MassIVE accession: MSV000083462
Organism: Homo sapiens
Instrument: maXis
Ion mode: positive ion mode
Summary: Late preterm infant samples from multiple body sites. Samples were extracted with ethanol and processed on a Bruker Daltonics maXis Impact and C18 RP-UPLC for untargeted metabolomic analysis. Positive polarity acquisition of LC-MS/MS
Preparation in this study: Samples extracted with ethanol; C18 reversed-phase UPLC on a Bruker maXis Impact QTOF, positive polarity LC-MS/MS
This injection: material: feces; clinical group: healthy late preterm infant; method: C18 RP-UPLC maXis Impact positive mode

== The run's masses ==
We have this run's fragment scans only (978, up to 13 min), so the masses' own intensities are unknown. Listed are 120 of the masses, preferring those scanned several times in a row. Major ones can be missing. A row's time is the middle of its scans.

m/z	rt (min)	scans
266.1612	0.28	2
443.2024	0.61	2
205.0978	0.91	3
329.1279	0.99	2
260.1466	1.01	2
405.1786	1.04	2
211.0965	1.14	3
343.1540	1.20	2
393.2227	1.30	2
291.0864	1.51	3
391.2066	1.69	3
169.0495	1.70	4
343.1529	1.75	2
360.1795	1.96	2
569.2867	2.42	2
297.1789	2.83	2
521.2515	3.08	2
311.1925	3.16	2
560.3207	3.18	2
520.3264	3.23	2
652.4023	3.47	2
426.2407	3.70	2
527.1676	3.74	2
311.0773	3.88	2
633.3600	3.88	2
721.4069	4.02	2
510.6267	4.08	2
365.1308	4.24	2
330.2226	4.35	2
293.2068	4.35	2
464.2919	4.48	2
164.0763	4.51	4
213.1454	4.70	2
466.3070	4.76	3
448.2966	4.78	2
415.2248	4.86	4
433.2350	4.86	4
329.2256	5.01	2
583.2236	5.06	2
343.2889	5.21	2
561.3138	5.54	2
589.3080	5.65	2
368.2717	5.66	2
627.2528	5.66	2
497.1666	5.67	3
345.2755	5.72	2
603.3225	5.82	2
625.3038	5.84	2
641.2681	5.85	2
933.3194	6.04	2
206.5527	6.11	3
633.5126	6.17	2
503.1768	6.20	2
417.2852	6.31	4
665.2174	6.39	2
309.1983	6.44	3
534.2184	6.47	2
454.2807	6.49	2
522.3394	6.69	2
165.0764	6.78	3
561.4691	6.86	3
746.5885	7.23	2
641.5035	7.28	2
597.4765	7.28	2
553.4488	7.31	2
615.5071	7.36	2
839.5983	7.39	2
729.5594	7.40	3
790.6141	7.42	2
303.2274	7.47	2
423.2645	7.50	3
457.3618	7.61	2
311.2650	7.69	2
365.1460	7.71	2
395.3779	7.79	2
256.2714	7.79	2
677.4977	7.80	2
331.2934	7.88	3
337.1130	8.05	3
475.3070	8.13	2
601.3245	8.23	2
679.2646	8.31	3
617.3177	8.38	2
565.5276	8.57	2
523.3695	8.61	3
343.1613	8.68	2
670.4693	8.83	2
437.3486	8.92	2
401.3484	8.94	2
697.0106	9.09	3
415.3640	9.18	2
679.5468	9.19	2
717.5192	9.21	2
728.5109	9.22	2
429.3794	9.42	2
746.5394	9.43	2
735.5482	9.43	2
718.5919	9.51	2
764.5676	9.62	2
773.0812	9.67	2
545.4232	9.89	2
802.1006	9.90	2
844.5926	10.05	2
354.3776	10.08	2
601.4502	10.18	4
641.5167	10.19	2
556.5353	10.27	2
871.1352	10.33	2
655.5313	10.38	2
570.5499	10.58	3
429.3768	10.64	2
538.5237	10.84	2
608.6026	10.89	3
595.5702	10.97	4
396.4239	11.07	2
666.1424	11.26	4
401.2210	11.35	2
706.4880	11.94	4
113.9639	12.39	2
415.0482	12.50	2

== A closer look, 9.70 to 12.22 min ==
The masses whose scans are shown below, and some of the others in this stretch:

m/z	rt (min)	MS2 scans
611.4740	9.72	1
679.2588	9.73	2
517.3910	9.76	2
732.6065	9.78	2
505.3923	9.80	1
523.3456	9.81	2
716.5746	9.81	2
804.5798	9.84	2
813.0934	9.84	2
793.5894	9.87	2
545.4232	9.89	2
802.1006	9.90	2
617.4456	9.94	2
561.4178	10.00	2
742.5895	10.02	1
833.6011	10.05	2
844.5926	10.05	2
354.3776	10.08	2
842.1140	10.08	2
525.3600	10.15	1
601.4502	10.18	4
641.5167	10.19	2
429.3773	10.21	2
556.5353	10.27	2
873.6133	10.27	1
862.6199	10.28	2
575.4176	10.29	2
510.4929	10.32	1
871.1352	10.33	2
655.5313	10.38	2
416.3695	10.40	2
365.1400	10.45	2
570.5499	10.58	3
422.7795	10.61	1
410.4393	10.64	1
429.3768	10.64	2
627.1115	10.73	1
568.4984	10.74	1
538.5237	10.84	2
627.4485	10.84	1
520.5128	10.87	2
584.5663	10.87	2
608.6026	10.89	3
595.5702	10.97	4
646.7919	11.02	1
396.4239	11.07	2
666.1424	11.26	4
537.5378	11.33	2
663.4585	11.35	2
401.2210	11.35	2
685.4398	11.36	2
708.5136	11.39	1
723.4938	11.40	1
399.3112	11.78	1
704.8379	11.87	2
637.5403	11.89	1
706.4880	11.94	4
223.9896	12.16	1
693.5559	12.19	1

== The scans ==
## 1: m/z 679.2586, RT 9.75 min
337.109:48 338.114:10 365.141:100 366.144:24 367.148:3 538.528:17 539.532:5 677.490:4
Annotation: Ranked ion formulas (unconfirmed): C33H43O15+ 0.43.

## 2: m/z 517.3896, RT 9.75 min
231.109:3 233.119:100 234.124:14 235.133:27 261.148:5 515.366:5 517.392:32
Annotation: Likely formula C30H54O5 ([M+Na]+, ion C30H54NaO5+). This scan alone may not settle the call.
Peak formulas, by exact mass: m/z 233.119 C14H17O3+; m/z 235.133 C14H19O3+; m/z 517.392 C30H54NaO5+ precursor

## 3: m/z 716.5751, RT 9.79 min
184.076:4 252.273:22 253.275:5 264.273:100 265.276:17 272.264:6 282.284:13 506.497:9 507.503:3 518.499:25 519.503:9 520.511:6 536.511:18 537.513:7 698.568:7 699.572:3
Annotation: Composition C40H78NO9+; not identified further. Much of the strong signal is not assigned to this ion.

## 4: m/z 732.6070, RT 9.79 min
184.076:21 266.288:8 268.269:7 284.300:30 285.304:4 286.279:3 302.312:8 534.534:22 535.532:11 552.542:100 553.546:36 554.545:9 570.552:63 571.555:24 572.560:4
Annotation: Likely formula C41H81NO9 ([M+H]+, ion C41H82NO9+). This scan alone may not settle the call.
Peak formulas, by exact mass: m/z 184.076 C12H10NO+

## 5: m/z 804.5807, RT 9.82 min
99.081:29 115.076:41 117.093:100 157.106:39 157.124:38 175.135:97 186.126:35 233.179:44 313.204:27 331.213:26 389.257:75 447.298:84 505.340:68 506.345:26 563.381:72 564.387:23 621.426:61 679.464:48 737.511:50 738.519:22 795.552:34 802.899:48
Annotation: Fragments with one fitting formula: 117.093 C6H13O2+.

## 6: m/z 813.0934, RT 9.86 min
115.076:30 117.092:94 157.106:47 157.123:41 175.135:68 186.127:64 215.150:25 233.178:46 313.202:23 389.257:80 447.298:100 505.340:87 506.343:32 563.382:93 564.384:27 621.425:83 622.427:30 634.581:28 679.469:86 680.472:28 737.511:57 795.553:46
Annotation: Fragments with one fitting formula: 117.092 C6H13O2+.

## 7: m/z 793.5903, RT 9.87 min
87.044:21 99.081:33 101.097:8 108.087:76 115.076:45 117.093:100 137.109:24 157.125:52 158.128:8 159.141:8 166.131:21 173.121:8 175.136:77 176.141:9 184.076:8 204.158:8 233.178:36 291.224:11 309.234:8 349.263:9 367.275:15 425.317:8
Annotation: Fragments with one fitting formula: 137.109 C8H13N2+, 117.093 C6H13O2+, 87.044 C4H7O2+.

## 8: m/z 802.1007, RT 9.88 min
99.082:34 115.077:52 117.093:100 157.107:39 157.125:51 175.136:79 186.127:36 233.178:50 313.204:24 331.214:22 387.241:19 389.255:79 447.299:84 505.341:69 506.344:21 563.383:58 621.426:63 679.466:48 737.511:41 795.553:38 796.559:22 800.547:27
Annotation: Fragments with one fitting formula: 117.093 C6H13O2+, 115.077 C6H11O2+.

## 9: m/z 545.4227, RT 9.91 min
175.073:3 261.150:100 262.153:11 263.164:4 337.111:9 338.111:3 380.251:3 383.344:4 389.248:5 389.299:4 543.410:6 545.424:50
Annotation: Likely formula C32H58O5 ([M+Na]+, ion C32H58NaO5+).
Possible structures for C32H58O5 [M+Na]+ (probability): 4% CCCCCCCCCCCCCCCCCC(=O)OC1CCC(C)C23OC(C)C(CC(O)C12C)C3O (in silico); 3% CCCCCCCCCCCCCCCCCC(=O)OC1CCC(O)C2CC(=O)OC(C)CCCCC12 (in silico); 3% CCCCCCCCCCCCCCCCCOC1OC2OC3(C)CCC4C(C)CCC(C1C)C24OO3 (in silico); 90% something else
Peak formulas, by exact mass: m/z 261.150 C16H21O3+; m/z 389.299 C23H42NaO3+

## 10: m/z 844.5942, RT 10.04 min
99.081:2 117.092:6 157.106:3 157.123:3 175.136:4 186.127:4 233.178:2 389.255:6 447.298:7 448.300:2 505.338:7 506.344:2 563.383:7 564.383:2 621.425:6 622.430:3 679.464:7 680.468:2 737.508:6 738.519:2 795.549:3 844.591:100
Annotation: Unknown.

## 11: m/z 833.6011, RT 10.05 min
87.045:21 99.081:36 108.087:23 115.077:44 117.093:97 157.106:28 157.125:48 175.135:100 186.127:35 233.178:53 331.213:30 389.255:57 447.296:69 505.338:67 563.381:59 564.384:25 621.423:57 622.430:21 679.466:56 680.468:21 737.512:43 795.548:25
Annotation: Fragments with one fitting formula: 117.093 C6H13O2+, 87.045 C4H7O2+.

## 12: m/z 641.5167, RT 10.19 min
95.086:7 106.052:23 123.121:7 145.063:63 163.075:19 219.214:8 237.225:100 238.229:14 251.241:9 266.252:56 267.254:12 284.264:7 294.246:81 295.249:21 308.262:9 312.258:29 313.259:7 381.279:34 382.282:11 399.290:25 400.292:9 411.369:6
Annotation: Ion formula probably C36H69N2O7+. This scan alone may not settle the call. Much of the strong signal is not assigned to this ion.

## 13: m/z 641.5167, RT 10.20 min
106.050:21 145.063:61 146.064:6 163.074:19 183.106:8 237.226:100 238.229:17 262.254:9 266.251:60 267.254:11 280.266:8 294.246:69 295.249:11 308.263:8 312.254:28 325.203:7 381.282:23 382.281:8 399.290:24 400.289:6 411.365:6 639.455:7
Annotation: Ion formula probably C36H69N2O7+. This scan alone may not settle the call.
Possible structures for C36H68N2O7 [M+H]+ (probability): 11% Topostin D (D640), CCCCCCCCCCCCCC(CC(=O)NCC(=O)NC(CO)C(=O)O)OC(=O)CCCCCCCCCCCC(C)C; 11% CC(C)CCCCCCCCCCCC(=O)OC(CCCCCCCCCCC(C)C)CC(=O)NCC(=O)NC(CO)C(=O)O; 7% NAGlySer 15:0/16:0, CCCCCCCCCCCCCCC(=O)OC(CCCCCCCC)CCCCCCC(=O)NCC(=O)NC(CO)C(=O)O; 71% something else
Peak formulas, by exact mass: m/z 106.050 C3H8NO3+; m/z 145.063 C10H9O+; m/z 163.074 C10H11O2+; m/z 262.254 C18H32N+; m/z 280.266 C18H34NO+; m/z 294.246 C18H32NO2+; m/z 312.254 C18H34NO3+; m/z 381.282 C19H41O7+; m/z 382.281 C18H40NO7+; m/z 399.290 C21H39N2O5+

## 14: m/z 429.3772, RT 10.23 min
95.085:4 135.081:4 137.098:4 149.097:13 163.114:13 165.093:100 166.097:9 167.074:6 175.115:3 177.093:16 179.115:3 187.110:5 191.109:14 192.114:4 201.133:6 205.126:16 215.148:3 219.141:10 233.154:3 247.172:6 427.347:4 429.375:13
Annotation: Ion formula probably C29H49O2+. This scan alone may not settle the call. Much of the strong signal is not assigned to this ion.

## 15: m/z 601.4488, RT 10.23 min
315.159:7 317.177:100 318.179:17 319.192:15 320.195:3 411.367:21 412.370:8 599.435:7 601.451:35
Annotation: Ranked ion formulas (unconfirmed): C37H61O6+ 0.18.

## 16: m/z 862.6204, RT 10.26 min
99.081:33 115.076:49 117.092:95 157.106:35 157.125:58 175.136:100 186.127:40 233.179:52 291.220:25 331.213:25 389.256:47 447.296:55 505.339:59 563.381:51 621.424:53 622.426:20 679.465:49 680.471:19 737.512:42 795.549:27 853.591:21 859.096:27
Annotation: Unassigned.

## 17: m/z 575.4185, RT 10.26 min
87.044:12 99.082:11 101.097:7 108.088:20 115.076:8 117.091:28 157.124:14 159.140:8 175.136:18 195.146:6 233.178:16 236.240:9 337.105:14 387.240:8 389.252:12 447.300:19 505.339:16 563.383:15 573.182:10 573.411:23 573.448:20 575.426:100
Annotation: Fragments with one fitting formula: 159.140 C9H19O2+, 99.082 C6H11O+, 87.044 C4H7O2+.

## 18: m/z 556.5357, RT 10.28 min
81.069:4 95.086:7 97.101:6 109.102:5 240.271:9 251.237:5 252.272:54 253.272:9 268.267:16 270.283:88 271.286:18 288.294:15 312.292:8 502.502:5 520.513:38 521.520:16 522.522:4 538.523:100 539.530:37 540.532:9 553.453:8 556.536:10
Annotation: Likely formula C34H69NO4 ([M+H]+, ion C34H70NO4+).

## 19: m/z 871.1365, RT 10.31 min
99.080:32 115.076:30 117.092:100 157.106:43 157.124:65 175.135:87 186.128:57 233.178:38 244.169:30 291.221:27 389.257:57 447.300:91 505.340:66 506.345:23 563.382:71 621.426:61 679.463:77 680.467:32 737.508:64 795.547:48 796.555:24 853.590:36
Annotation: Fragments with one fitting formula: 157.124 C9H17O2+.

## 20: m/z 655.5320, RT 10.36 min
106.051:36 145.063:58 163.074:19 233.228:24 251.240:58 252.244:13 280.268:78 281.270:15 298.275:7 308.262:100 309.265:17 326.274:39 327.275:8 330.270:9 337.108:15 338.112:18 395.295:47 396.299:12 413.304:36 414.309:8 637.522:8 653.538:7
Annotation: Ion formula probably C37H71N2O7+. This scan alone may not settle the call.

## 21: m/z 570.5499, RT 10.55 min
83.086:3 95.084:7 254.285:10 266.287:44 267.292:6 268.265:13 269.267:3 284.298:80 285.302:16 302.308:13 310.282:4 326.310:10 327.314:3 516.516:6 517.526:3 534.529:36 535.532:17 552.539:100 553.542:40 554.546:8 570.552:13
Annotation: A weak lead: Cer 35:0;O3, C35H71NO4, [M+H]+.
Peak formulas, by exact mass: m/z 95.084 C7H11+; m/z 254.285 C17H36N+; m/z 266.287 C18H36N+; m/z 268.265 C17H34NO+; m/z 302.308 C18H40NO2+; m/z 516.516 C35H66NO+ (3 H2O lost); m/z 534.529 C35H68NO2+ (2 H2O lost); m/z 552.539 C35H70NO3+ (H2O lost); m/z 570.552 C35H72NO4+ precursor

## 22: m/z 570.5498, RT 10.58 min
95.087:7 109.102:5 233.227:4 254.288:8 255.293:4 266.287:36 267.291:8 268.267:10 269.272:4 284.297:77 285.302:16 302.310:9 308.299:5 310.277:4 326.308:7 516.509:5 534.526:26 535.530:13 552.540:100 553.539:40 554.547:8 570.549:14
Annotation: A weak lead: Cer 35:0;O3, C35H71NO4, [M+H]+.
Peak formulas, by exact mass: m/z 95.087 C7H11+; m/z 109.102 C8H13+; m/z 266.287 C18H36N+; m/z 284.297 C18H38NO+; m/z 326.308 C20H40NO2+; m/z 516.509 C35H66NO+ (3 H2O lost); m/z 534.526 C35H68NO2+ (2 H2O lost); m/z 552.540 C35H70NO3+ (H2O lost); m/z 570.549 C35H72NO4+ precursor

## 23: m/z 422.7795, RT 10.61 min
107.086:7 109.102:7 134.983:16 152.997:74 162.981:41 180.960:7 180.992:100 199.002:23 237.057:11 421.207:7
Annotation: Fragments with one fitting formula: 109.102 C8H13+, 107.086 C8H11+.

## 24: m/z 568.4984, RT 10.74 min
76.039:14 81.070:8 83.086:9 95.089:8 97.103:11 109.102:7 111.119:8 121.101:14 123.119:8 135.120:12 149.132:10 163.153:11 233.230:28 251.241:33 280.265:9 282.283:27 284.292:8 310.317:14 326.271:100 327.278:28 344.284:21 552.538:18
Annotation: Fragments with one fitting formula: 109.102 C8H13+, 83.086 C6H11+, 76.039 C2H6NO2+.

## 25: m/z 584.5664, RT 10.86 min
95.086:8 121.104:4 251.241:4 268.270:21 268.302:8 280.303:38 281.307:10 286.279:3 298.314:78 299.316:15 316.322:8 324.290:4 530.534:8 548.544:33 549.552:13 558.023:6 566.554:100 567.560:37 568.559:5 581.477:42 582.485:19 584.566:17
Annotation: Likely formula C36H73NO4 ([M+H]+, ion C36H74NO4+).

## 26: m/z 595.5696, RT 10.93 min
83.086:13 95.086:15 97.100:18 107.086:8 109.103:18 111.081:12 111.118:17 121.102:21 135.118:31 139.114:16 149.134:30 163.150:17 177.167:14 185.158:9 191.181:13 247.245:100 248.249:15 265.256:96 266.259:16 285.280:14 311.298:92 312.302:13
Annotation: Composition C38H75O4+; not identified further. Much of the strong signal is not assigned to this ion.

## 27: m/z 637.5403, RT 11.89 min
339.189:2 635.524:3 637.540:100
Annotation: Ion formula probably C39H73O6+. Another ion of the same compound would help confirm this.

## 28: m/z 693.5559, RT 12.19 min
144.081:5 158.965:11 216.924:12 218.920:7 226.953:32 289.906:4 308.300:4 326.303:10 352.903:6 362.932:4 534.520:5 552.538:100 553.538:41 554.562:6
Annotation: Probably PE-Cer 35:0;O3, C37H77N2O7P, as [M+H]+.
Peak formulas, by exact mass: m/z 144.081 C10H10N+; m/z 326.303 C20H40NO2+; m/z 552.538 C35H70NO3+

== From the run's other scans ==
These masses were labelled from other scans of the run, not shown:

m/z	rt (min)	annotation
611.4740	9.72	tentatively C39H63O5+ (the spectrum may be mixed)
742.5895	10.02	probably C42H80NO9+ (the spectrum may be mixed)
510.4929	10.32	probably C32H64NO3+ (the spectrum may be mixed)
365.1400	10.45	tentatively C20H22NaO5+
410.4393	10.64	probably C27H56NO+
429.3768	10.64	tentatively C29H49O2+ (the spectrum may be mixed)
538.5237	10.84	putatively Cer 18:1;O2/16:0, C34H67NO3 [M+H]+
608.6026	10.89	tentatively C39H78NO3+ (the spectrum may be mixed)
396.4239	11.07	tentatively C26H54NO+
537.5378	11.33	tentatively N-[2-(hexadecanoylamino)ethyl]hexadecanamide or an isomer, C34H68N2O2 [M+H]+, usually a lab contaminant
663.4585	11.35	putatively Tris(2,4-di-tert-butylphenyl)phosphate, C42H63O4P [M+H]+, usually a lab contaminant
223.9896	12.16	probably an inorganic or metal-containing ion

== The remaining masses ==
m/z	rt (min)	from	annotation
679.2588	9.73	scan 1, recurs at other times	no label (perhaps background, or a peak's tail)
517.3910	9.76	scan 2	probably C30H54O5 [M+Na]+
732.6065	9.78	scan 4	probably C41H81NO9 [M+H]+
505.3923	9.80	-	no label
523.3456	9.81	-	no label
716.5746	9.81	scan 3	probably C40H78NO9+ (the spectrum may be mixed)
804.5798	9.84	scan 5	no label
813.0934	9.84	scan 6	no label
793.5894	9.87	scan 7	no label
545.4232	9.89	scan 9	probably C32H58O5 [M+Na]+
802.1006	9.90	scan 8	no label
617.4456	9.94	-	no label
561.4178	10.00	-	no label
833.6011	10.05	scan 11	no label
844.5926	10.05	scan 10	no label
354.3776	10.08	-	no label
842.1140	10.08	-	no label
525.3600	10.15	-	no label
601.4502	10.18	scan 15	no label
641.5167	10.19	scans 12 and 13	tentatively C36H69N2O7+ (the spectrum may be mixed)
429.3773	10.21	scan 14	tentatively C29H49O2+ (the spectrum may be mixed)
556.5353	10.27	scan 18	probably C34H69NO4 [M+H]+
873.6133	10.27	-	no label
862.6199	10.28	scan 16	no label
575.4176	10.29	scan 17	no label
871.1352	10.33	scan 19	no label
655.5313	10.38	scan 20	tentatively C37H71N2O7+
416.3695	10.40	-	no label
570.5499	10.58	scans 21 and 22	tentatively Cer 35:0;O3, C35H71NO4 [M+H]+
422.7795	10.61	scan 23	no label
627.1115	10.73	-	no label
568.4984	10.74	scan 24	no label
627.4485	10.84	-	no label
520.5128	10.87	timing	probably [M+H-H2O]+ of the molecule that gives 538.5237 (putatively Cer 18:1;O2/16:0)
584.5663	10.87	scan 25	probably C36H73NO4 [M+H]+
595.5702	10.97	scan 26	probably C38H75O4+ (the spectrum may be mixed)
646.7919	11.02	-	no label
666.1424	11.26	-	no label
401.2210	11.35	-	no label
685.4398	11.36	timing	probably [M+Na]+ of the molecule that gives 663.4585 (putatively Tris(2,4-di-tert-butylphenyl)phosphate), usually a lab contaminant
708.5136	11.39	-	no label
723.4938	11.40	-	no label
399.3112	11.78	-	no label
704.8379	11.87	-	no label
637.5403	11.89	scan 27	tentatively C39H73O6+
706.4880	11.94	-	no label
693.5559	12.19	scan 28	likely PE-Cer 35:0;O3, C37H77N2O7P [M+H]+

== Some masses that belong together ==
- At 10.84 min, 2 masses probably come from one molecule, putatively Cer 18:1;O2/16:0 (C34H67NO3): 538.5237 [M+H]+ and 520.5128 [M+H-H2O]+.
- At 11.35 min, 2 masses probably come from one molecule, putatively Tris(2,4-di-tert-butylphenyl)phosphate (C42H63O4P), usually a lab contaminant: 663.4585 [M+H]+ and 685.4398 [M+Na]+.